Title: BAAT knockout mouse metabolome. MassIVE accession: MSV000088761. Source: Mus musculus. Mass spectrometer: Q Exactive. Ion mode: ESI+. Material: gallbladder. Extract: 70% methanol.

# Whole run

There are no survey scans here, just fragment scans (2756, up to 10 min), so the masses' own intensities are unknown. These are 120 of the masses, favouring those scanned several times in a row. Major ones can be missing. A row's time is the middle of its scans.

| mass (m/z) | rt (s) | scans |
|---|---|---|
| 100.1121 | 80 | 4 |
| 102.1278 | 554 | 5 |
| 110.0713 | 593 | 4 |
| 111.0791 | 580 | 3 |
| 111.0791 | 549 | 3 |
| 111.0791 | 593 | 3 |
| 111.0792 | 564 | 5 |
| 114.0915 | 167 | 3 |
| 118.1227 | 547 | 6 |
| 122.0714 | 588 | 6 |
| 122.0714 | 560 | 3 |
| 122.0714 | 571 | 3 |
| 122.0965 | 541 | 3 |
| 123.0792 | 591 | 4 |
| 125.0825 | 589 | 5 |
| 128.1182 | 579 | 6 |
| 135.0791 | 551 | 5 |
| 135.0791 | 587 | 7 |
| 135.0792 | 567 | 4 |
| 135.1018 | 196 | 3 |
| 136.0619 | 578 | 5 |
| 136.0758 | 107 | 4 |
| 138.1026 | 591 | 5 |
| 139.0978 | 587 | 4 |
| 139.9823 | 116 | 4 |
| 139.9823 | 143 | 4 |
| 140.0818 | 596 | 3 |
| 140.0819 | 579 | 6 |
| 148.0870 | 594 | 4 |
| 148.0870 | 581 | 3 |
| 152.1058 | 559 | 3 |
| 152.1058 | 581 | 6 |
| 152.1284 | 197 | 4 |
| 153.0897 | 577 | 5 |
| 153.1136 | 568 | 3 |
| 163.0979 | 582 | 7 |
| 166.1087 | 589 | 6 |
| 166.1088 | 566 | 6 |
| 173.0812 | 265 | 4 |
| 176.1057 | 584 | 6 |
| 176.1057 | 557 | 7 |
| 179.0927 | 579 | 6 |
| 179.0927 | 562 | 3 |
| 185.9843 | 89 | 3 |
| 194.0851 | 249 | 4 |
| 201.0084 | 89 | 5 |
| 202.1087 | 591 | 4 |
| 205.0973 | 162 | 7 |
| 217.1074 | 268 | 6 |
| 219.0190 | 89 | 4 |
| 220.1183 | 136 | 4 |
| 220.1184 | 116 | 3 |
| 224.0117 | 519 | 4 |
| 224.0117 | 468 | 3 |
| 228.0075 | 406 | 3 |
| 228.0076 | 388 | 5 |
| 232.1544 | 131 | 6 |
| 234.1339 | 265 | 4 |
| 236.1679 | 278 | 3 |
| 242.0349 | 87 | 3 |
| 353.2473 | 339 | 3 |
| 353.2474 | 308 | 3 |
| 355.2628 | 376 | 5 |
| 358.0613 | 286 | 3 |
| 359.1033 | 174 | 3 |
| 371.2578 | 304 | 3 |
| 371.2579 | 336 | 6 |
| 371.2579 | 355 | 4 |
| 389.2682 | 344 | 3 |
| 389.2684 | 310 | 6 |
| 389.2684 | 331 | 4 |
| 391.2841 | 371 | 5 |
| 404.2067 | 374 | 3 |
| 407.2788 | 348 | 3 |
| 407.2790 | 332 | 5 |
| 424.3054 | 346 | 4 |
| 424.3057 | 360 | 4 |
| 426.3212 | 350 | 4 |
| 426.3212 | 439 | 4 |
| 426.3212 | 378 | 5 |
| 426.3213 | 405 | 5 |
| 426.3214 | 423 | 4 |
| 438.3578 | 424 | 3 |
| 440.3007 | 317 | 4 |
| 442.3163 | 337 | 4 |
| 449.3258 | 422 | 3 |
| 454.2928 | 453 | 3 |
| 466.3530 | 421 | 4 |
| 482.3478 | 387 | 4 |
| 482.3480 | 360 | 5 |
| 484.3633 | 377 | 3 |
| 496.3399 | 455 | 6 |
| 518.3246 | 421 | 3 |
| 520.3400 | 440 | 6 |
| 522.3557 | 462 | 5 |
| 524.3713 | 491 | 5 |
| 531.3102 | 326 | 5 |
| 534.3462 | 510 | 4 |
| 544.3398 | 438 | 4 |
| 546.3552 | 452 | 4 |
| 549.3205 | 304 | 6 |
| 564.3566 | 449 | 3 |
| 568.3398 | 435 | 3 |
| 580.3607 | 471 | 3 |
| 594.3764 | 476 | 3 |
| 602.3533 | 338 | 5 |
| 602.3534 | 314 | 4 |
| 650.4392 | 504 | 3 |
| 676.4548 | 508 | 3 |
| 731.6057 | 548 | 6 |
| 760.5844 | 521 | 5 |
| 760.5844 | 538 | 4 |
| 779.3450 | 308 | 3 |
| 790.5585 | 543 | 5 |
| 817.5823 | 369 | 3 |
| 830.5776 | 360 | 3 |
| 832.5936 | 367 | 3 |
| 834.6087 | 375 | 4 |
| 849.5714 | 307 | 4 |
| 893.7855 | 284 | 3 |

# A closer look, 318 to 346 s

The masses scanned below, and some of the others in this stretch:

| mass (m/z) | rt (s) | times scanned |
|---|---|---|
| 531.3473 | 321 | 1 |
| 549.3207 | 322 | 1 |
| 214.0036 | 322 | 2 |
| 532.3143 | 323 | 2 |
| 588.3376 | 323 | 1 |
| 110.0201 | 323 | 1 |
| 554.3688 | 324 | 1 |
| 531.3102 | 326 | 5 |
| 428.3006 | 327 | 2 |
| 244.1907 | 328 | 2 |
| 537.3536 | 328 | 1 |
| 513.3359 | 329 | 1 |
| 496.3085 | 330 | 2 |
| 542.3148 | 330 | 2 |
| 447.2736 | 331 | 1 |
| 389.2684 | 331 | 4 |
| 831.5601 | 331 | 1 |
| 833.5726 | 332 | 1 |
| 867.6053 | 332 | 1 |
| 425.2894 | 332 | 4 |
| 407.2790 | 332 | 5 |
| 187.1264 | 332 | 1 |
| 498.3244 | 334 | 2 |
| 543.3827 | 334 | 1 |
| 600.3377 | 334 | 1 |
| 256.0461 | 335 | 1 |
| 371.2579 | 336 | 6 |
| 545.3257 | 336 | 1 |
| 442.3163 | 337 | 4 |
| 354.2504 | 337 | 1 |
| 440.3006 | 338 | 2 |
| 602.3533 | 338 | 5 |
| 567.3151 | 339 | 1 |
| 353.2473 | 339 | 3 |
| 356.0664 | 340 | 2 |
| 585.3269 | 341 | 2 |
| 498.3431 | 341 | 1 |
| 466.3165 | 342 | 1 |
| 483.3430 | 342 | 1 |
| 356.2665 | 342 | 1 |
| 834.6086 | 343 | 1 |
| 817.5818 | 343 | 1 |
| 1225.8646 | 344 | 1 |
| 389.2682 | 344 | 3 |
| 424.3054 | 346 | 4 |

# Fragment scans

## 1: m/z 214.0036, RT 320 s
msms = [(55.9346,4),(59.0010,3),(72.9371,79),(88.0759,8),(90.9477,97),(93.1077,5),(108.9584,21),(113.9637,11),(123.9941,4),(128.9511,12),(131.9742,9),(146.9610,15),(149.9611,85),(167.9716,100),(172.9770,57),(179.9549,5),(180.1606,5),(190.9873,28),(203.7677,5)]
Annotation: Reads as inorganic or metal-containing ion.

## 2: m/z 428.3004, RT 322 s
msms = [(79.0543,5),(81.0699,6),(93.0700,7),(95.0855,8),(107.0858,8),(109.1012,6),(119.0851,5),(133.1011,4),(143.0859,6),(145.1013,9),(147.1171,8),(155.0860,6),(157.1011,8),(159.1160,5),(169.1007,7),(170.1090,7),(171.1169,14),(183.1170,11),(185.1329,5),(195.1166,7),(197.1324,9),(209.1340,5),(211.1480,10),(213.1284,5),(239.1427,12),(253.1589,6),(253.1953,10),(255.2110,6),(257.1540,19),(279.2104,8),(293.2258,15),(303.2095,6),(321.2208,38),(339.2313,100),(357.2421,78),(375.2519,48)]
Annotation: C23H42NO6+; most likely C23H38O6 as [M+NH4]+. No structure assigned. Likely class: Steroids and steroid derivatives.

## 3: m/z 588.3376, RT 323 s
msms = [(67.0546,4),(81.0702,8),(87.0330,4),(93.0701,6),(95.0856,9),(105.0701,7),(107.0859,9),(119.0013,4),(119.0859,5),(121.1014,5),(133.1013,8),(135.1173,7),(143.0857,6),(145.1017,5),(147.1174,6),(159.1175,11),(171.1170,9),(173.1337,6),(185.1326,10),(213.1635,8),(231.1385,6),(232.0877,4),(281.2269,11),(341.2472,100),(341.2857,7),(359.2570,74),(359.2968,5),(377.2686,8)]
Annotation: Assigned ions: 359.2570 C23H35O3+, 281.2269 C21H29+, 185.1326 C14H17+, 171.1170 C13H15+, 159.1175 C12H15+, 95.0856 C7H11+. C29H50NO11+; most likely C29H46O11 as [M+NH4]+. No structure assigned.

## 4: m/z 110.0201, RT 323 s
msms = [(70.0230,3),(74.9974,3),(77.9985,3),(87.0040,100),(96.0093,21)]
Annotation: Reads as inorganic or metal-containing ion.

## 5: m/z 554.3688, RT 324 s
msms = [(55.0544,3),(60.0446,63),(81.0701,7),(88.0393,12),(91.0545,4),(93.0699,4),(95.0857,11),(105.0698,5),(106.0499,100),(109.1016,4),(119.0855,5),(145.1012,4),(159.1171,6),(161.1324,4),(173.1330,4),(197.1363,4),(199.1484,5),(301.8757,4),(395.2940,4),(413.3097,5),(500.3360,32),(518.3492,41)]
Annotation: C30H52NO8+; most likely C30H51NO8 as [M+H]+. No structure assigned. Likely class: Steroids and steroid derivatives.

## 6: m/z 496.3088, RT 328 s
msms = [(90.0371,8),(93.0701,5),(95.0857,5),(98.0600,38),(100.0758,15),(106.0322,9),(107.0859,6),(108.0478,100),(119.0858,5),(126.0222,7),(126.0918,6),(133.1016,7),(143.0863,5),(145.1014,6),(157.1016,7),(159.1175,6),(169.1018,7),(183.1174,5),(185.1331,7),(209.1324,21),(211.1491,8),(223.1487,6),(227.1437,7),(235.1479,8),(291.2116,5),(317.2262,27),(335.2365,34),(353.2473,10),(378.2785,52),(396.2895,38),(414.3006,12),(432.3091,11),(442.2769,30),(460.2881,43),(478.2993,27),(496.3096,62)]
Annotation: Fragments: 460.2881 C27H42NO3S+, 396.2895 C26H38NO2+, 378.2785 C26H36NO+, 108.0478 C3H10NOS+. Composition C27H46NO5S+; not identified further.

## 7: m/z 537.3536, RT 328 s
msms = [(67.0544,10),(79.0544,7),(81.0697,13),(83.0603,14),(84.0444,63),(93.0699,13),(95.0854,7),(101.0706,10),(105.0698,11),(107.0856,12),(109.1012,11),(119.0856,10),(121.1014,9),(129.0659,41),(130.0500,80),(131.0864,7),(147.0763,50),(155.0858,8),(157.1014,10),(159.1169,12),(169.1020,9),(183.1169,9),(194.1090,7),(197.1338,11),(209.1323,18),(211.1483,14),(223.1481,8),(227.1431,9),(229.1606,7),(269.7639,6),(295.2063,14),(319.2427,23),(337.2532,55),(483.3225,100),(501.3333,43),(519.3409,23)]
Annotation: C29H49N2O7+; most likely C29H48N2O7 as [M+H]+. No structure assigned.
Candidates for C29H48N2O7 [M+H]+, with the chance of each: Gln-CA, CC(CCC(=O)NC(CCC(N)=O)C(=O)O)C1CCC2C3C(O)CC4CC(O)CCC4(C)C3CC(O)C12C, p=22%; CC(CCC(=O)C(N)(CCC(N)=O)C(=O)O)C1CCC2C3C(O)CC4CC(O)CCC4(C)C3CC(O)C12C, p=4%; something else, p=74%

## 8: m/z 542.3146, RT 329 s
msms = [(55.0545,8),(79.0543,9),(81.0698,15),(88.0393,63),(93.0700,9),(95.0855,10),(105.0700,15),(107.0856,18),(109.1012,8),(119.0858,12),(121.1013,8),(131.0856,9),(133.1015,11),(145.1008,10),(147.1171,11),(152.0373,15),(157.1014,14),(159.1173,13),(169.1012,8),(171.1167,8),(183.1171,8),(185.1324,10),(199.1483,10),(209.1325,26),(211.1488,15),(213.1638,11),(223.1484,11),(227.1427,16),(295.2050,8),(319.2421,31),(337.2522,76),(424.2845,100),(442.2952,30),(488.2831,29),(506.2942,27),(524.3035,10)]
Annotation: C28H48NO7S+; most likely C28H47NO7S as [M+H]+. No structure assigned. Likely class: Steroids and steroid derivatives.
Candidates for C28H47NO7S [M+H]+, with the chance of each: CC(CCC(=O)NC(CS(C)=O)C(=O)O)C1CCC2C3C(O)CC4CC(O)CCC4(C)C3CC(O)C12C (in silico), p=15%; something else, p=85%

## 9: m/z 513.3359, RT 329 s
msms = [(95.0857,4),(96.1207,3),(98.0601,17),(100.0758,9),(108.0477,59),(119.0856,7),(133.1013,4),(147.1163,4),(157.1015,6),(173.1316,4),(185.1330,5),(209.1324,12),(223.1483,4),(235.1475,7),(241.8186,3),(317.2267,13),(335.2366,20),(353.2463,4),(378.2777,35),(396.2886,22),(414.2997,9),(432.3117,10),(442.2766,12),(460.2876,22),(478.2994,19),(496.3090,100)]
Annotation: Losses from the precursor: NH3 to 496.3090, H2O + NH3 to 478.2994. Assigned ions: 496.3090 C27H46NO5S+, 460.2876 C27H42NO3S+, 396.2886 C26H38NO2+, 108.0477 C3H10NOS+. [M+NH4]+ of C27H45NO5S, probably CC(CCC(=O)NCCS(C)=O)C1CCC2C3C(=O)CC4CC(O)CCC4(C)C3CC(O)C12C. Likely class: Steroids and steroid derivatives.
Candidates for C27H45NO5S [M+NH4]+, with the chance of each: CC(CCC(=O)NCCS(C)=O)C1CCC2C3C(=O)CC4CC(O)CCC4(C)C3CC(O)C12C, p=72%; something else, p=28%

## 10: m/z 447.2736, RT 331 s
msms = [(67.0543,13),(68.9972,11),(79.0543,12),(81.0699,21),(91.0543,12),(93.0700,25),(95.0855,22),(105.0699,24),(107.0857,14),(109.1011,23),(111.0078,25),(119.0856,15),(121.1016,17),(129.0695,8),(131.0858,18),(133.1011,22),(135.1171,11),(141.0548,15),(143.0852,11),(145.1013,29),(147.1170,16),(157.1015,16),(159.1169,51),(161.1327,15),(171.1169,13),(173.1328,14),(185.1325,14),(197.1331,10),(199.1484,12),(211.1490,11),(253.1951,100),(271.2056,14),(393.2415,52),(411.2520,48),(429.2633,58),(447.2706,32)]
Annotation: Peaks explained: 429.2633 C26H37O5+, 411.2520 C26H35O4+, 393.2415 C26H33O3+, 253.1951 C19H25+, 159.1169 C12H15+, 145.1013 C11H13+. Level 3: related to the [M+H]+ ion of Telocinobufagin, CC12CCC(O)CC1(O)CCC1C2CCC2(C)C(c3ccc(=O)oc3)CCC12O, with +C2H4O (+44.0262 Da). 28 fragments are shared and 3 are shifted. Ion C26H39O6+, neutral C26H38O6. Treat the relationship as a lead only.

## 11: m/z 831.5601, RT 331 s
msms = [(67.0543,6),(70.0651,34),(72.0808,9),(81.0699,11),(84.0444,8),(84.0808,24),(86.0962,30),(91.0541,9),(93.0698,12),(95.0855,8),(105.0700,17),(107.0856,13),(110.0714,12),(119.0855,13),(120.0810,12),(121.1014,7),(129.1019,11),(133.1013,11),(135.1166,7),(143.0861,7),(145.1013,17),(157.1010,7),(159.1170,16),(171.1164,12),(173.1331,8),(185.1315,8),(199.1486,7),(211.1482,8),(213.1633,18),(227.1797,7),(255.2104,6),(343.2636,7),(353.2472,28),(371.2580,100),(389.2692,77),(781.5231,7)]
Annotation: By mass alone: 145.1013 C11H13+, 105.0700 C8H9+, 86.0962 C5H12N+, 84.0808 C5H10N+, 70.0651 C4H8N+. Possible markers: 86.0962 (leucine or isoleucine immonium), 84.0808 (lysine or pipecolate immonium), 70.0651 (proline immonium). No formula scored well. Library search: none.

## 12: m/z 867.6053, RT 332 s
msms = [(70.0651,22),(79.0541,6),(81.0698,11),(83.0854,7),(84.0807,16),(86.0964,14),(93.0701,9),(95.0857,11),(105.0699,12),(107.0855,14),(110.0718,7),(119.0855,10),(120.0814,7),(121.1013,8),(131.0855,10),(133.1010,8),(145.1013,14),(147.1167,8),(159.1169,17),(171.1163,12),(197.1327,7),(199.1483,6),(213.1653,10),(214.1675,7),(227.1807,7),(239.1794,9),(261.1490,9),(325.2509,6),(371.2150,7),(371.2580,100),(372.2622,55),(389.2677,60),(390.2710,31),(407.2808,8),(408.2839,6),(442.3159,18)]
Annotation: By mass alone: 159.1169 C12H15+, 107.0855 C8H11+, 86.0964 C5H12N+, 84.0807 C5H10N+, 70.0651 C4H8N+. Possible markers: 84.0807 (lysine or pipecolate immonium), 70.0651 (proline immonium). No formula scored well. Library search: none.

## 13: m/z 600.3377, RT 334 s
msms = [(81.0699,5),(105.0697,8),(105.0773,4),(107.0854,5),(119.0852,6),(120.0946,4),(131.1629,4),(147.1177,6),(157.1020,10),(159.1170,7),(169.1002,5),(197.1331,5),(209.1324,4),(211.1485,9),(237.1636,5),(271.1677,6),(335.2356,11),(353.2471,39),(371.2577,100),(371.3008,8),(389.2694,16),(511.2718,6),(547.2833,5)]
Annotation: Peaks explained: 389.2694 C24H37O4+, 371.2577 C24H35O3+, 211.1485 C16H19+, 159.1170 C12H15+, 157.1020 C12H13+, 105.0697 C8H9+. C30H50NO11+; most likely C30H46O11 as [M+NH4]+. No structure assigned.

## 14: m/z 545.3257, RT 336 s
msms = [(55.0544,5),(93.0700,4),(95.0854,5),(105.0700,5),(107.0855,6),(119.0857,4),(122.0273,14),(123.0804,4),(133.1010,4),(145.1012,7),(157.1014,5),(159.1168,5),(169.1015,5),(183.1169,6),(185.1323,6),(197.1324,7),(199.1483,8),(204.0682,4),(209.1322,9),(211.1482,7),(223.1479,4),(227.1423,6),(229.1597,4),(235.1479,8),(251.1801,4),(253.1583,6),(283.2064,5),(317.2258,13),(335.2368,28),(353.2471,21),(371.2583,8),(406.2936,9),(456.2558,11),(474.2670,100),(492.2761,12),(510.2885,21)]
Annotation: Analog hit: Cys-CA | CC(CCC(=O)NC(CS)C(=O)O)C1CCC2C3C(O)CC4CC(O)CCC4(C)C3CC(O)C12C | [M+NH4]+ | delta +15.9949 | +O. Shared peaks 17, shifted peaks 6. So [M+NH4]+ of C27H45NO7S. The scaffold is a hypothesis.

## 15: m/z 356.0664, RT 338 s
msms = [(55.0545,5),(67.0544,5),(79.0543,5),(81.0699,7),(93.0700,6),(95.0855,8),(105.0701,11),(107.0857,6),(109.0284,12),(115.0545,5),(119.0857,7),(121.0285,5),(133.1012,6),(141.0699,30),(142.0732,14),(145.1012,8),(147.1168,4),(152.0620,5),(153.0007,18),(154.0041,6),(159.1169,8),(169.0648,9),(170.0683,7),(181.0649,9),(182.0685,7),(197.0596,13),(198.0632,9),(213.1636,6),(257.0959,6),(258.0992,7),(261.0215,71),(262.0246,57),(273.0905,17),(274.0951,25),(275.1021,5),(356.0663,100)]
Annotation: By mass alone: 145.1012 C11H13+, 141.0699 C11H9+, 109.0284 C6H5O2+, 105.0701 C8H9+, 95.0855 C7H11+. No formula scored well. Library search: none.

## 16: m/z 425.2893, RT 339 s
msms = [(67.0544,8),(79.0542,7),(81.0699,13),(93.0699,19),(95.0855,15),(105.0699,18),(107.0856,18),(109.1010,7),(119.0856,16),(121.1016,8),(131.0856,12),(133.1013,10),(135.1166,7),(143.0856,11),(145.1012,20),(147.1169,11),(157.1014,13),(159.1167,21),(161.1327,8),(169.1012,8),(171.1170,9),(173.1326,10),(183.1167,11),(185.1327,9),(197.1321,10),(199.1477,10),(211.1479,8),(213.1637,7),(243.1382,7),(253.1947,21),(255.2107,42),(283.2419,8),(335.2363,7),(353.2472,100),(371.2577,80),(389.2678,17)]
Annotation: Peaks explained: 371.2577 C24H35O3+, 353.2472 C24H33O2+, 159.1167 C12H15+. C24H41O6+; most likely C24H40O6 as [M+H]+. No structure assigned.

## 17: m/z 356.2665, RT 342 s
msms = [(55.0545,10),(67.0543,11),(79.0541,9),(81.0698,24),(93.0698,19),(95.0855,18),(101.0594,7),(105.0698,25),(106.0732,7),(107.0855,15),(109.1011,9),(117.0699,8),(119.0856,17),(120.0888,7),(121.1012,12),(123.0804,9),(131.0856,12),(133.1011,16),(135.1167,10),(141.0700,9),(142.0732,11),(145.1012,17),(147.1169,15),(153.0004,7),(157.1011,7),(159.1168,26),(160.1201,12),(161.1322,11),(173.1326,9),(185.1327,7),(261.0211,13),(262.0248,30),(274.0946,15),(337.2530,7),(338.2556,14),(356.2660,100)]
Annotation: Losses from the precursor: H2O to 338.2556. Composition C24H35O2+; not identified further. The selected precursor is its M+1 isotope peak.

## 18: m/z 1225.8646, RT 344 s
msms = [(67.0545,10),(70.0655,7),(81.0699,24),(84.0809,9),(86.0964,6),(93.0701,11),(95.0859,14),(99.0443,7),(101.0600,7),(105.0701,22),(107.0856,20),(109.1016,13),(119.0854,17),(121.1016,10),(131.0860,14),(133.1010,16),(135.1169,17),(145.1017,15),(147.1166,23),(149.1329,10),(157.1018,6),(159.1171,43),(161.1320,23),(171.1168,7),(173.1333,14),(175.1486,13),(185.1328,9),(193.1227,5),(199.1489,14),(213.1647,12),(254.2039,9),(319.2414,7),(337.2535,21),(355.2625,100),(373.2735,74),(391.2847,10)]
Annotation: By mass alone: 161.1320 C12H17+, 159.1171 C12H15+, 147.1166 C11H15+, 105.0701 C8H9+, 81.0699 C6H9+. No formula scored well. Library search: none.

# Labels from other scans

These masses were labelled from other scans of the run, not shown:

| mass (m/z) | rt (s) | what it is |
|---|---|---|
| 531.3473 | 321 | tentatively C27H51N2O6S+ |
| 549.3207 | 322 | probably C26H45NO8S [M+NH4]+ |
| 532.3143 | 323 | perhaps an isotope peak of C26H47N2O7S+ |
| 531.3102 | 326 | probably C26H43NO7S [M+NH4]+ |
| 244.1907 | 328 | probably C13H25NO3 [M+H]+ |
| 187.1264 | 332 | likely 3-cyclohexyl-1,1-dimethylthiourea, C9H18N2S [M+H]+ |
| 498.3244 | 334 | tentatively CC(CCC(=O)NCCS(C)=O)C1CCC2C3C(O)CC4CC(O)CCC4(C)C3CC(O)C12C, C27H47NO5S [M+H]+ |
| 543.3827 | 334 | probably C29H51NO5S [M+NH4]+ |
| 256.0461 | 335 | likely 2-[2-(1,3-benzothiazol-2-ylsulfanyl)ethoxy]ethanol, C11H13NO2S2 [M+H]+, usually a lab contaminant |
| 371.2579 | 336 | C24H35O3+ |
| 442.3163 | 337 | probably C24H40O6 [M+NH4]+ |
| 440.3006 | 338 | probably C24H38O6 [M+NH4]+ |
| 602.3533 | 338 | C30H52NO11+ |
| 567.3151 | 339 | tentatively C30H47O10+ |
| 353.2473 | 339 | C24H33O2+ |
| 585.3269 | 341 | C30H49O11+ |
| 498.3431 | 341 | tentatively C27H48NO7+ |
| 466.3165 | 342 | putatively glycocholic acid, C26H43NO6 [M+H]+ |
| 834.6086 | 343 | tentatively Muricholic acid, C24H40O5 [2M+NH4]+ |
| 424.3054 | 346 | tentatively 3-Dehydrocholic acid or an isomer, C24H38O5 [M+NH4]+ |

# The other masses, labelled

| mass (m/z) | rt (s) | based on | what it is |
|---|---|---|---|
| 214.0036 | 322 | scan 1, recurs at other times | probably an inorganic or metal-containing ion (perhaps background, or a peak's tail) |
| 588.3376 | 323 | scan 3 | probably C29H46O11 [M+NH4]+ |
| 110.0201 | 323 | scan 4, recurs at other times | probably an inorganic or metal-containing ion (perhaps background, or a peak's tail) |
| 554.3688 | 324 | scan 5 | probably C30H51NO8 [M+H]+ |
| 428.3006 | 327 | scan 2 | probably C23H38O6 [M+NH4]+ |
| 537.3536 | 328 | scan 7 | probably C29H48N2O7 [M+H]+ |
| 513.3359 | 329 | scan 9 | likely CC(CCC(=O)NCCS(C)=O)C1CCC2C3C(=O)CC4CC(O)CCC4(C)C3CC(O)C12C, C27H45NO5S [M+NH4]+ |
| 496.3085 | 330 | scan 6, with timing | probably [M+H]+ of the molecule that gives 513.3359 (C27H45NO5S) |
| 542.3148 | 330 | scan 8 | probably C28H47NO7S [M+H]+ |
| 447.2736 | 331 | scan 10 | probably C26H38O6 [M+H]+ |
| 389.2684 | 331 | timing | probably [M+H-2H2O]+ of the molecule that gives 425.2894 (C24H40O6) |
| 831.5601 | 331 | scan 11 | unlabelled |
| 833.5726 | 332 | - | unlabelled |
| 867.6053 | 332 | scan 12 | unlabelled |
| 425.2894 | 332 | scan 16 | probably C24H40O6 [M+H]+ |
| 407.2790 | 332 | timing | probably [M+H-H2O]+ of the molecule that gives 425.2894 (C24H40O6) |
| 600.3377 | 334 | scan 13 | probably C30H46O11 [M+NH4]+ |
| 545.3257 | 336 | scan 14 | probably C27H45NO7S [M+NH4]+ |
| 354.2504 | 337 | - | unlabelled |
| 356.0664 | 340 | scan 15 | unlabelled |
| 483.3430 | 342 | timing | probably [M+NH4]+ of the molecule that gives 466.3165 (putatively glycocholic acid) |
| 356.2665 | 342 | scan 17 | perhaps an isotope peak of C24H35O2+ |
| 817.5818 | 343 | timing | probably [2M+H]+ of the molecule that gives 834.6086 (tentatively Muricholic acid) |
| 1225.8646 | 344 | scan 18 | unlabelled |
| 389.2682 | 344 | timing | probably [M+H-H2O]+ of the molecule that gives 424.3054 (tentatively 3-Dehydrocholic acid or an isomer) |

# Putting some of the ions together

- At 329 s, 2 masses probably come from one molecule, likely CC(CCC(=O)NCCS(C)=O)C1CCC2C3C(=O)CC4CC(O)CCC4(C)C3CC(O)C12C (C27H45NO5S): 513.3359 [M+NH4]+ and 496.3085 [M+H]+.
- At 332 s, 3 masses probably come from one molecule, C24H40O6: 425.2894 [M+H]+, 407.2790 [M+H-H2O]+ and 389.2684 [M+H-2H2O]+.
- At 342 s, 2 masses probably come from one molecule, putatively glycocholic acid (C26H43NO6): 466.3165 [M+H]+ and 483.3430 [M+NH4]+.
- At 343 s, 2 masses probably come from one molecule, tentatively Muricholic acid (C24H40O5): 834.6086 [2M+NH4]+ and 817.5818 [2M+H]+.
- At 346 s, 2 masses probably come from one molecule, tentatively 3-Dehydrocholic acid or an isomer (C24H38O5): 424.3054 [M+NH4]+ and 389.2682 [M+H-H2O]+.